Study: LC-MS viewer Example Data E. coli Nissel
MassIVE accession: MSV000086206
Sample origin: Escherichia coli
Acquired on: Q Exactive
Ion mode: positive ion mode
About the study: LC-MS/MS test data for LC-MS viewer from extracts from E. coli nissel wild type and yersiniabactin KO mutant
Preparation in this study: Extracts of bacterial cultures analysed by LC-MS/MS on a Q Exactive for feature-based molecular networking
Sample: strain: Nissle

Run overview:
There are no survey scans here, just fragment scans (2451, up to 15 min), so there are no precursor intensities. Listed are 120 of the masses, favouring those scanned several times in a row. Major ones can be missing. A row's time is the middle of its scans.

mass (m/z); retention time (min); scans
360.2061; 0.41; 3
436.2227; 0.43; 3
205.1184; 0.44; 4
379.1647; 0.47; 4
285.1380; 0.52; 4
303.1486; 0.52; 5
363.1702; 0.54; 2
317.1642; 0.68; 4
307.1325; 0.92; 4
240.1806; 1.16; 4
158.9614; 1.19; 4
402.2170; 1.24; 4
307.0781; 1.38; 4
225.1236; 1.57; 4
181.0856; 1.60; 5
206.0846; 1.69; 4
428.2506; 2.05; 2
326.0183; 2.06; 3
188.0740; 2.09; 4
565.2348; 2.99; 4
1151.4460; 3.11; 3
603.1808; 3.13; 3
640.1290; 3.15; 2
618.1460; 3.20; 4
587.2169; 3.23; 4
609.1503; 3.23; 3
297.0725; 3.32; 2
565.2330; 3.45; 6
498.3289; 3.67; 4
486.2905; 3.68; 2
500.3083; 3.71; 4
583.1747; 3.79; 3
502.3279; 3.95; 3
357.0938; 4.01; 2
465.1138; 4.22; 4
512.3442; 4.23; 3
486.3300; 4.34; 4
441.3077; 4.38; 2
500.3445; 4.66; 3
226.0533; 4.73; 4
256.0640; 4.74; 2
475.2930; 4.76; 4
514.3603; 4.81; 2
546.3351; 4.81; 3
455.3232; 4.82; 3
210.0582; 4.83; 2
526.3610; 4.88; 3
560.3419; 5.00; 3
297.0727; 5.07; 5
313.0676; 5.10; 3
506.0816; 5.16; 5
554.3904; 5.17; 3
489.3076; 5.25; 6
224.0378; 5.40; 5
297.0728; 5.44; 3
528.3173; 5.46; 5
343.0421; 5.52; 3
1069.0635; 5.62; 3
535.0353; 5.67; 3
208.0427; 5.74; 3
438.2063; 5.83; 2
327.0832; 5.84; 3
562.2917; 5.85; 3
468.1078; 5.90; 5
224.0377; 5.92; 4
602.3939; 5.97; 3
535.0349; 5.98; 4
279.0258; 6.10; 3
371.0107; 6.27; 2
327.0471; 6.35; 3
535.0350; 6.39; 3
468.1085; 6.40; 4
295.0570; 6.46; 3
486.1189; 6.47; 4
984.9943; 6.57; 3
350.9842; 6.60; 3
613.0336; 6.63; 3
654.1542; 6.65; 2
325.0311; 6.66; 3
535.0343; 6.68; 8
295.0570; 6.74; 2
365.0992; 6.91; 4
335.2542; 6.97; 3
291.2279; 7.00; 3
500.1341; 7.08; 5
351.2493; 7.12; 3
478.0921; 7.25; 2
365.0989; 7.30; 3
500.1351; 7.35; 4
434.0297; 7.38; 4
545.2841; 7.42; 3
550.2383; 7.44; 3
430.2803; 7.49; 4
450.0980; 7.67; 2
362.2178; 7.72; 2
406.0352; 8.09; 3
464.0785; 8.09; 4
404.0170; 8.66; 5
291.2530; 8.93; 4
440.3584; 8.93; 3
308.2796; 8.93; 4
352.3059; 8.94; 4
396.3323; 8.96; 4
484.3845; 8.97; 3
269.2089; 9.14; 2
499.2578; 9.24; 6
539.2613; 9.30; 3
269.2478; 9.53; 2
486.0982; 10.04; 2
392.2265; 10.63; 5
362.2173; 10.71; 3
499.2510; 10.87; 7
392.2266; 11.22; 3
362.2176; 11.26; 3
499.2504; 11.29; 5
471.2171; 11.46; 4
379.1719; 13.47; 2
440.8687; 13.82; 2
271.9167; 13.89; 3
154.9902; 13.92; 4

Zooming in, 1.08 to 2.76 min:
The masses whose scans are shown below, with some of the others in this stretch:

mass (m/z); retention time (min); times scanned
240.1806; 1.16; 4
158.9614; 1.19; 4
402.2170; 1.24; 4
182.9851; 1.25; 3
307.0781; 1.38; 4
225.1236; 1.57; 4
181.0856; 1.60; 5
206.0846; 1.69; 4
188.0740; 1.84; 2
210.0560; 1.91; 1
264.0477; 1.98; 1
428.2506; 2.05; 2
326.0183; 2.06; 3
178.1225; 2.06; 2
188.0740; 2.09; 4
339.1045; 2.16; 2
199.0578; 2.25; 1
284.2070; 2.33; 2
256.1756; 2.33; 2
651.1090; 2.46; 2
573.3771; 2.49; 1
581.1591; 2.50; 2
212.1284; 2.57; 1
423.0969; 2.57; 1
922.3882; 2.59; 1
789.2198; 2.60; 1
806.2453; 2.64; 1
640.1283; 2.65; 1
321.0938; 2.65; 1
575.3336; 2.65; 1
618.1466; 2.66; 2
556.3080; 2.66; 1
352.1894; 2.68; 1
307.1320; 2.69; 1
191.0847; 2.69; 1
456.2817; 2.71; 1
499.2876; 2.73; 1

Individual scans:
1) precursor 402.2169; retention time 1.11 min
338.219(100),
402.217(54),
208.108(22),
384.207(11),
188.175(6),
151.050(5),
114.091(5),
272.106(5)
Losses from the precursor: H2O to 384.207.

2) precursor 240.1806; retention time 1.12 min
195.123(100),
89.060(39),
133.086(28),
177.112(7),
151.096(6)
Likely 3,6,9,12-Tetraoxatetradecan-1-ol, CCOCCOCCOCCOCCO (C10H22O5, [M+NH4]+). Estimated probability 0.73.
Possible structures for C10H22O5 [M+NH4]+ (probability): 3,6,9,12-Tetraoxatetradecan-1-ol, CCOCCOCCOCCOCCO: 0.73; other: 0.27
Fragment ions: 89.060 = C4H9O2+; 151.096 = C6H15O4+ (piece *OCCOCCOCCO); 177.112 = C8H17O4+; 195.123 = C8H19O5+

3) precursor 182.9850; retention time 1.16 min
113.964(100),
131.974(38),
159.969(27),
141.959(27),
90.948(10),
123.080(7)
Likely inorganic or metal-containing ion. Estimated probability 0.80.

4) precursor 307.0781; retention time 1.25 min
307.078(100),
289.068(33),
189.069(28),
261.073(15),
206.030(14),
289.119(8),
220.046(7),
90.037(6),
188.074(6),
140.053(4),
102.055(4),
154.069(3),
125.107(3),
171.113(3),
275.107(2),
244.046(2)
Likely formula C11H18N2O4S2 ([M+H]+, ion C11H19N2O4S2+). Estimated probability 0.96.
Fragment ions: 90.037 = C3H8NS+; 102.055 = C4H8NO2+; 125.107 = C7H13N2+; 140.053 = C7H10NS+; 154.069 = C8H12NS+; 171.113 = C8H15N2O2+; 188.074 = C8H14NO2S+; 189.069 = C7H13N2O2S+; 206.030 = C7H12NO2S2+; 220.046 = C8H14NO2S2+; 244.046 = C10H14NO2S2+; 261.073 = C10H17N2O2S2+; 275.107 = C11H19N2O4S+; 289.068 = C11H17N2O3S2+; 307.078 = precursor

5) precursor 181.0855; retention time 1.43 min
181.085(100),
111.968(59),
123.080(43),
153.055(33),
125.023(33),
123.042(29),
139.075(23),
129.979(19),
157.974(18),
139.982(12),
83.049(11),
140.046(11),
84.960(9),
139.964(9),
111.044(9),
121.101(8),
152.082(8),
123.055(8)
Composition C10H13O3+; not identified further. Estimated probability 0.98.
Fragment ions: 83.049 = C5H7O+; 111.044 = C6H7O2+; 123.080 = C8H11O+; 125.023 = C6H5O3+; 139.075 = C8H11O2+; 140.046 = C7H8O3+•; 153.055 = C8H9O3+; 181.085 = precursor

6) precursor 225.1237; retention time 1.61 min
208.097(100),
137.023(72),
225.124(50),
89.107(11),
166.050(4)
Likely formula C11H16N2O3 ([M+H]+, ion C11H17N2O3+). Estimated probability 1.00. Likely class: Benzene and substituted derivatives.
Possible structures for C11H16N2O3 [M+H]+ (probability): N-(4-aminobutyl)-2,5-dihydroxybenzamide, NCCCCNC(=O)c1cc(O)ccc1O: 0.25; N-(4-aminobutyl)-2,4-dihydroxybenzamide, NCCCCNC(=O)c1ccc(O)cc1O (in silico): 0.05; Aminochelin, NCCCCNC(=O)c1cccc(O)c1O: 0.04; other: 0.66
Fragment ions: 89.107 = C4H13N2+; 137.023 = C7H5O3+; 166.050 = C8H8NO3+; 208.097 = C11H14NO3+; 225.124 = precursor

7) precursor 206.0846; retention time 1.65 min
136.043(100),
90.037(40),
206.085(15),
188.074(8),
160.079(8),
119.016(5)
Likely formula C8H15NO3S ([M+H]+, ion C8H16NO3S+). Estimated probability 0.99.
Possible structures for C8H15NO3S [M+H]+ (probability): 2-(butanoylamino)-4-sulfanylbutanoic acid, CCCC(=O)NC(CCS)C(=O)O: 0.43; 2-(2-methylpropanoylamino)-4-sulfanylbutanoic acid, CC(C)C(=O)NC(CCS)C(=O)O: 0.36; other: 0.21
Fragment ions: 90.037 = C3H8NS+; 119.016 = C4H7O2S+; 136.043 = C4H10NO2S+; 160.079 = C7H14NOS+; 188.074 = C8H14NO2S+; 206.085 = precursor

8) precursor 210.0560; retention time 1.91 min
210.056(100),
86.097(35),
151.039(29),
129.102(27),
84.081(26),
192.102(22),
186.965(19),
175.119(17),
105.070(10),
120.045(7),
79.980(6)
Composition C8H13NNaO2S+; not identified further. Another ion of the same compound would help confirm this.

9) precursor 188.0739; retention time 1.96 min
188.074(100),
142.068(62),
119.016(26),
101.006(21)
Composition C8H14NO2S+; not identified further. Estimated probability 1.00.
Possible structures for C8H13NO2S [M+H]+ (probability): 4-methyl-2-propan-2-yl-5H-1,3-thiazole-4-carboxylic acid, CC(C)C1=NC(C)(C(=O)O)CS1: 0.21; CCCC1=NC(C)(C(=O)O)CS1 (in silico): 0.06; other: 0.73
Fragment ions: 101.006 = C4H5OS+; 119.016 = C4H7O2S+; 142.068 = C7H12NS+; 188.074 = precursor

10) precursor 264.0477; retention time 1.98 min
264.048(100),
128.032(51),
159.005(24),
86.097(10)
Tentatively N-(2,3-Dihydroxybenzoyl)-serine, O=C(NC(CO)C(=O)O)c1cccc(O)c1O (C10H11NO6, [M+Na]+). Estimated probability 0.57.
Possible structures for C10H11NO6 [M+Na]+ (probability): N-(2,3-Dihydroxybenzoyl)-serine, O=C(NC(CO)C(=O)O)c1cccc(O)c1O: 0.57; 2-[(2,6-dihydroxybenzoyl)amino]-3-hydroxypropanoic acid, O=C(NC(CO)C(=O)O)c1c(O)cccc1O: 0.07; 2-[(3,4-dihydroxybenzoyl)amino]-3-hydroxypropanoic acid, O=C(NC(CO)C(=O)O)c1ccc(O)c(O)c1: 0.03; other: 0.33
Fragment ions: 128.032 = C3H7NNaO3+; 159.005 = C7H4NaO3+; 264.048 = precursor

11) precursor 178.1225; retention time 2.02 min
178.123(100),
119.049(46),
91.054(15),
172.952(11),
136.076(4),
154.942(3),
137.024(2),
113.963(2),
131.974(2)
Composition C11H16NO+; not identified further. Estimated probability 1.00.
Possible structures for C11H16NO [M]+ (probability): (2-formylphenyl)methyl-trimethylazanium, C[N+](C)(C)Cc1ccccc1C=O: 0.25; [(E)-2-(4-hydroxyphenyl)ethenyl]-trimethylazanium, C[N+](C)(C)C=Cc1ccc(O)cc1: 0.06; trimethyl(phenacyl)azanium, C[N+](C)(C)CC(=O)c1ccccc1: 0.05; trimethyl-(4-methylbenzoyl)azanium, Cc1ccc(C(=O)[N+](C)(C)C)cc1: 0.04; other: 0.60
Fragment ions: 91.054 = C7H7+; 119.049 = C8H7O+; 136.076 = C8H10NO+; 178.123 = precursor

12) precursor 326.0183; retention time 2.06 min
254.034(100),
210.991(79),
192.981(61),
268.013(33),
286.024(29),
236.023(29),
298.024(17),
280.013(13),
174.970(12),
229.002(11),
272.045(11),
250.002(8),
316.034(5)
Formula candidates: C11H14KNO6P+, score 0.31. Losses from the precursor: CO to 298.024, CH2O2 to 280.013.

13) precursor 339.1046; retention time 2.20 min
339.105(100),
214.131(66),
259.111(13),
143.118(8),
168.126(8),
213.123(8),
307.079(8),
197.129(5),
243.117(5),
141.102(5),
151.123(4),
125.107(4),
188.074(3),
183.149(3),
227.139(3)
Formula candidates: C12H23N2O5S2+, score 0.23. Losses from the precursor: CH4O to 307.079. By mass alone: 125.107 C7H13N2+.

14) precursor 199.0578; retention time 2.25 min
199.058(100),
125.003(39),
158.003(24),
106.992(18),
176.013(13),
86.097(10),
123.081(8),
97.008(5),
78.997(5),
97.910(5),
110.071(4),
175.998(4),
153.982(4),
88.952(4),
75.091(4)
No annotation.

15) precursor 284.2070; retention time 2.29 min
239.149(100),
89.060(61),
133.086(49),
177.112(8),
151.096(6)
Tentatively 3,6,9,12,15-Pentaoxaheptadecan-1-ol, CCOCCOCCOCCOCCOCCO (C12H26O6, [M+NH4]+). Estimated probability 0.54. Likely class: Organooxygen compounds.
Possible structures for C12H26O6 [M+NH4]+ (probability): 3,6,9,12,15-Pentaoxaheptadecan-1-ol, CCOCCOCCOCCOCCOCCO: 0.54; other: 0.46
Fragment ions: 89.060 = C4H9O2+; 133.086 = C6H13O3+; 151.096 = C6H15O4+; 239.149 = C10H23O6+

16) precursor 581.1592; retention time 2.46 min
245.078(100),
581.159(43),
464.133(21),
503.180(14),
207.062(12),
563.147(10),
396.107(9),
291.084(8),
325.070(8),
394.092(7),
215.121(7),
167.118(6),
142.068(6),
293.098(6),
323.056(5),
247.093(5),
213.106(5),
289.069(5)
Formula candidates: C29H29N2O9S+, score 0.24. Losses from the precursor: H2O to 563.147.

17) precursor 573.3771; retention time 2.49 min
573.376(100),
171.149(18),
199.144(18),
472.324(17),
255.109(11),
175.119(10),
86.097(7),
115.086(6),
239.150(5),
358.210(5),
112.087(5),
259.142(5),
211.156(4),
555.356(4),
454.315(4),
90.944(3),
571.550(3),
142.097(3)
By mass alone: 171.149 C9H19N2O+, 142.097 C6H12N3O+, 115.086 C5H11N2O+, 112.087 C5H10N3+, 86.097 C5H12N+.

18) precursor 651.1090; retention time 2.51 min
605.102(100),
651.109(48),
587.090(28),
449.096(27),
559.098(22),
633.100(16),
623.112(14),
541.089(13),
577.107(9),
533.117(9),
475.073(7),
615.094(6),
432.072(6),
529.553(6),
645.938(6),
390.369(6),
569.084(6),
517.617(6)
Formula candidates: C21H33O19P2+, score 0.62; C26H29NaO16P+, score 0.19. The first would be C21H32O19P2 as [M+H]+. If C21H33O19P2+: assigned ions: 633.100 C21H31O18P2+, 623.112 C20H33O18P2+, 605.102 C20H31O17P2+, 587.090 C20H29O16P2+, 577.107 C19H31O16P2+, 569.084 C20H27O15P2+, 559.098 C19H29O15P2+, 541.089 C19H27O14P2+, 533.117 C18H31O14P2+, 475.073 C18H19O15+, 449.096 C14H27O12P2+. Losses from the precursor: H2O to 633.100, CO to 623.112, CH2O2 to 605.102.

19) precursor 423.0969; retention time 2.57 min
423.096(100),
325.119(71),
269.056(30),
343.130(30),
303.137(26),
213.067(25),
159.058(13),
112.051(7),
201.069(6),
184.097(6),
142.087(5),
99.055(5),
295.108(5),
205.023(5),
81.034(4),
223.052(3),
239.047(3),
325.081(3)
Likely S-acetylphosphopantotheine, CC(=O)SCCNC(=O)CCNC(=O)C(O)C(C)(C)COP(=O)(O)O (C13H25N2O8PS, [M+Na]+). Estimated probability 0.74.
Possible structures for C13H25N2O8PS [M+Na]+ (probability): S-acetylphosphopantotheine, CC(=O)SCCNC(=O)CCNC(=O)C(O)C(C)(C)COP(=O)(O)O: 0.74; other: 0.26
Fragment ions: 81.034 = C5H5O+; 99.055 = C4H7N2O+; 142.087 = C7H12NO2+; 159.058 = C6H11N2OS+; 184.097 = C9H14NO3+; 201.069 = C8H13N2O2S+; 295.108 = C12H20N2NaO3S+; 325.119 = C13H22N2NaO4S+; 343.130 = C13H24N2NaO5S+; 423.096 = precursor

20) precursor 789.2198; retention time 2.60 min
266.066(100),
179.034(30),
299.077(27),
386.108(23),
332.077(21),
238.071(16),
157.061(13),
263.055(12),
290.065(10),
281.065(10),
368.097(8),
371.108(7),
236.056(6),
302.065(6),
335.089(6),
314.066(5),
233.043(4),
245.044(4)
Likely formula C32H40N2O21 ([M+H]+, ion C32H41N2O21+). Estimated probability 0.79.
Possible structures for C32H40N2O21 [M+H]+ (probability): O=C(NC(COC(=O)C(CO)NC(=O)c1cc(C2OC(CO)C(O)C(O)C2O)cc(O)c1O)C(=O)O)c1cc(C2OC(CO)C(O)C(O)C2O)cc(O)c1O: 0.47; other: 0.53
Fragment ions: 157.061 = C6H9N2O3+; 179.034 = C9H7O4+; 233.043 = C12H9O5+; 236.056 = C11H10NO5+; 238.071 = C11H12NO5+; 245.044 = C13H9O5+; 263.055 = C13H11O6+; 266.066 = C12H12NO6+; 281.065 = C13H13O7+; 290.065 = C14H12NO6+; 299.077 = C13H15O8+; 302.065 = C15H12NO6+; 314.066 = C16H12NO6+; 332.077 = C16H14NO7+; 335.089 = C15H15N2O7+; 368.097 = C16H18NO9+; 386.108 = C16H20NO10+

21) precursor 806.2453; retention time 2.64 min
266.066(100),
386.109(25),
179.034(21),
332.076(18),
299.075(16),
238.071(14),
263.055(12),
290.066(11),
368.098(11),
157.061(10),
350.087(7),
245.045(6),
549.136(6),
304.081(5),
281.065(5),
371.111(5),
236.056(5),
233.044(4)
Comes out with scan 20, and the two masses fit one molecule, C32H40N2O21, as [M+H]+ there and [M+NH4]+ here. So this ion is probably C32H44N3O21+.
Possible structures for C32H40N2O21 [M+NH4]+ (probability): O=C(NC(COC(=O)C(CO)NC(=O)c1cc(C2OC(CO)C(O)C(O)C2O)cc(O)c1O)C(=O)O)c1cc(C2OC(CO)C(O)C(O)C2O)cc(O)c1O: 0.43; other: 0.57
Fragment ions: 157.061 = C6H9N2O3+; 179.034 = C9H7O4+; 233.044 = C12H9O5+; 236.056 = C11H10NO5+; 238.071 = C11H12NO5+; 245.045 = C13H9O5+; 263.055 = C13H11O6+; 266.066 = C12H12NO6+; 281.065 = C13H13O7+; 290.066 = C14H12NO6+; 299.075 = C13H15O8+; 304.081 = C15H14NO6+; 332.076 = C16H14NO7+; 350.087 = C16H16NO8+; 368.098 = C16H18NO9+; 386.109 = C16H20NO10+; 549.136 = C24H25N2O13+

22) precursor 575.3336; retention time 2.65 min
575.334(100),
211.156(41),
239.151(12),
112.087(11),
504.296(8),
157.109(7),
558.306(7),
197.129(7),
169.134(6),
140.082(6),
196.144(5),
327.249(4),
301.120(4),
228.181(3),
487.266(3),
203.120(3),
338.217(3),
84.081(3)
Losses from the precursor: NH3 to 558.306. By mass alone: 169.134 C9H17N2O+, 140.082 C6H10N3O+, 84.081 C5H10N+.

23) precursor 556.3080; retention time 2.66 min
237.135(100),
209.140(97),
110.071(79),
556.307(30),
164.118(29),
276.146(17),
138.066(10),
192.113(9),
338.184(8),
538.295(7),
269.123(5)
By mass alone: 164.118 C9H14N3+, 138.066 C6H8N3O+, 110.071 C5H8N3+.

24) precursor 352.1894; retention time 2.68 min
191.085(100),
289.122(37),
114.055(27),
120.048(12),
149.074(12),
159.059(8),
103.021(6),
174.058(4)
Formula candidates: C14H30N3O5S+, score 0.27. By mass alone: 114.055 C5H8NO2+.

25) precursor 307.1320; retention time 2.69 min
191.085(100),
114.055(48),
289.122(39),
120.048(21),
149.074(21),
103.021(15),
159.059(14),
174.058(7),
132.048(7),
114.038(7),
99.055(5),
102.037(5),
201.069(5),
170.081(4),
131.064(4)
Likely formula C12H22N2O5S ([M+H]+, ion C12H23N2O5S+). Estimated probability 0.99.
Fragment ions: 99.055 = C4H7N2O+; 102.037 = C4H8NS+; 103.021 = C4H7OS+; 114.038 = C5H8NS+; 114.055 = C5H8NO2+; 120.048 = C4H10NOS+; 131.064 = C5H11N2S+; 132.048 = C5H10NOS+; 149.074 = C5H13N2OS+; 159.059 = C6H11N2OS+; 170.081 = C8H12NO3+; 174.058 = C7H12NO2S+; 191.085 = C7H15N2O2S+; 201.069 = C8H13N2O2S+; 289.122 = C12H21N2O4S+

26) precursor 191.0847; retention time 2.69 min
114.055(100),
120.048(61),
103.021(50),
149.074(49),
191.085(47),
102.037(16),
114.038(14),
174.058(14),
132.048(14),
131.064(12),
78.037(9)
Composition C7H15N2O2S+; not identified further. Estimated probability 1.00.
Fragment ions: 78.037 = C2H8NS+; 102.037 = C4H8NS+; 103.021 = C4H7OS+; 114.038 = C5H8NS+; 114.055 = C5H8NO2+; 120.048 = C4H10NOS+; 131.064 = C5H11N2S+; 132.048 = C5H10NOS+; 149.074 = C5H13N2OS+; 174.058 = C7H12NO2S+; 191.085 = precursor

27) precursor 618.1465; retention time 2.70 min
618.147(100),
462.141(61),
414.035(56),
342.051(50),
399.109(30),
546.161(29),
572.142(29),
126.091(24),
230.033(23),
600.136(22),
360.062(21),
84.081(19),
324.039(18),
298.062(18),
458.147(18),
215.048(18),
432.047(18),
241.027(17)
Formula candidates: C20H34N3O15P2+, score 0.21. Losses from the precursor: H2O to 600.136, CH2O2 to 572.142. By mass alone: 84.081 C5H10N+.

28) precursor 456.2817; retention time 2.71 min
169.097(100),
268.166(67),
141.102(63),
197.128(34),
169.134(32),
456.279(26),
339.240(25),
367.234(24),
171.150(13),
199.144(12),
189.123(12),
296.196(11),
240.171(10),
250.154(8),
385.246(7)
Likely formula C21H37N5O6 ([M+H]+, ion C21H38N5O6+). Estimated probability 0.99.
Possible structures for C21H37N5O6 [M+H]+ (probability): CC(N)C(=O)N1CCCC1C(=O)NC(C(=O)NC(C(=O)NC(C)C(=O)O)C(C)C)C(C)C (in silico): 0.22; other: 0.78
Fragment ions: 141.102 = C7H13N2O+; 169.097 = C8H13N2O2+; 169.134 = C9H17N2O+; 171.150 = C9H19N2O+; 189.123 = C8H17N2O3+; 197.128 = C10H17N2O2+; 199.144 = C10H19N2O2+; 240.171 = C12H22N3O2+; 250.154 = C13H20N3O2+; 268.166 = C13H22N3O3+; 296.196 = C15H26N3O3+; 339.240 = C17H31N4O3+; 367.234 = C18H31N4O4+; 456.279 = precursor

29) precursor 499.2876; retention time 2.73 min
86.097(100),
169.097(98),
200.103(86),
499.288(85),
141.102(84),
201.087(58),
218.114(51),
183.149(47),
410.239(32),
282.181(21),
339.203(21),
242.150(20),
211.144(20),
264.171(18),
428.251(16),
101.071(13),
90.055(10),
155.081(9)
Likely formula C22H38N6O7 ([M+H]+, ion C22H39N6O7+). Estimated probability 0.87. Likely class: Polypeptides.
Possible structures for C22H38N6O7 [M+H]+ (probability): CC(C)CC(NC(=O)C1CCCN1C(=O)C(C)N)C(=O)NC(CCC(N)=O)C(=O)NC(C)C(=O)O (in silico): 0.13; other: 0.87
Fragment ions: 86.097 = C5H12N+; 90.055 = C3H8NO2+; 101.071 = C4H9N2O+; 141.102 = C7H13N2O+; 155.081 = C7H11N2O2+; 169.097 = C8H13N2O2+; 183.149 = C10H19N2O+; 200.103 = C8H14N3O3+; 201.087 = C8H13N2O4+; 211.144 = C11H19N2O2+; 218.114 = C8H16N3O4+; 242.150 = C11H20N3O3+; 264.171 = C14H22N3O2+; 282.181 = C14H24N3O3+; 339.203 = C16H27N4O4+; 410.239 = C19H32N5O5+; 428.251 = C19H34N5O6+; 499.288 = precursor

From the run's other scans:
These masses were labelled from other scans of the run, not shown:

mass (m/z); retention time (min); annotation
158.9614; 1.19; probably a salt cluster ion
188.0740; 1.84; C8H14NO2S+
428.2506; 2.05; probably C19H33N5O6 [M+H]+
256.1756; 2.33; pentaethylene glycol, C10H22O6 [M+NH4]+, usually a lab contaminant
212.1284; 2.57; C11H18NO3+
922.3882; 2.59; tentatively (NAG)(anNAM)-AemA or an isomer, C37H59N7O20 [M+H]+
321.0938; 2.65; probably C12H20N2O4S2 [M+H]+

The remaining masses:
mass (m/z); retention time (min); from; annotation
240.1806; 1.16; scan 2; likely 3,6,9,12-Tetraoxatetradecan-1-ol, C10H22O5 [M+NH4]+, usually a lab contaminant
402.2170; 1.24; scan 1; unknown
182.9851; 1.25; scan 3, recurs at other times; probably an inorganic or metal-containing ion (perhaps background, or a peak's tail)
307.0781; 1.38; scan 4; probably C11H18N2O4S2 [M+H]+
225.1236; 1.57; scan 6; probably C11H16N2O3 [M+H]+
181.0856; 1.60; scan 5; C10H13O3+
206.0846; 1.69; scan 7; probably C8H15NO3S [M+H]+
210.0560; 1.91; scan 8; probably C8H13NNaO2S+
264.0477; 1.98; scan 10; tentatively N-(2,3-Dihydroxybenzoyl)-serine, C10H11NO6 [M+Na]+
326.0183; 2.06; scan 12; unknown
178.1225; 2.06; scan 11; C11H16NO+
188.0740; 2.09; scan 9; C8H14NO2S+
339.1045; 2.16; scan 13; unknown
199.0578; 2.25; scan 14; unknown
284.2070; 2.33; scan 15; tentatively 3,6,9,12,15-Pentaoxaheptadecan-1-ol, C12H26O6 [M+NH4]+, usually a lab contaminant
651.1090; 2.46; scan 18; unknown
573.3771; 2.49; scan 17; unknown
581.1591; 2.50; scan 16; unknown
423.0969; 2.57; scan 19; likely S-acetylphosphopantotheine, C13H25N2O8PS [M+Na]+
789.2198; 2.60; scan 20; probably C32H40N2O21 [M+H]+
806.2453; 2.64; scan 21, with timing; probably [M+NH4]+ of the molecule that gives 789.2198 (C32H40N2O21)
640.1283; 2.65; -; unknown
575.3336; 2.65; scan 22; unknown
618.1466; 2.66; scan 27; unknown
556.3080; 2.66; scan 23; unknown
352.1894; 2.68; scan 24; unknown
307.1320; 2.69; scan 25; probably C12H22N2O5S [M+H]+
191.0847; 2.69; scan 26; C7H15N2O2S+
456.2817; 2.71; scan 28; probably C21H37N5O6 [M+H]+
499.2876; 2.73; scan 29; probably C22H38N6O7 [M+H]+

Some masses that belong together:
- At 2.60 min, 2 masses probably come from one molecule, C32H40N2O21: 789.2198 [M+H]+ and 806.2453 [M+NH4]+.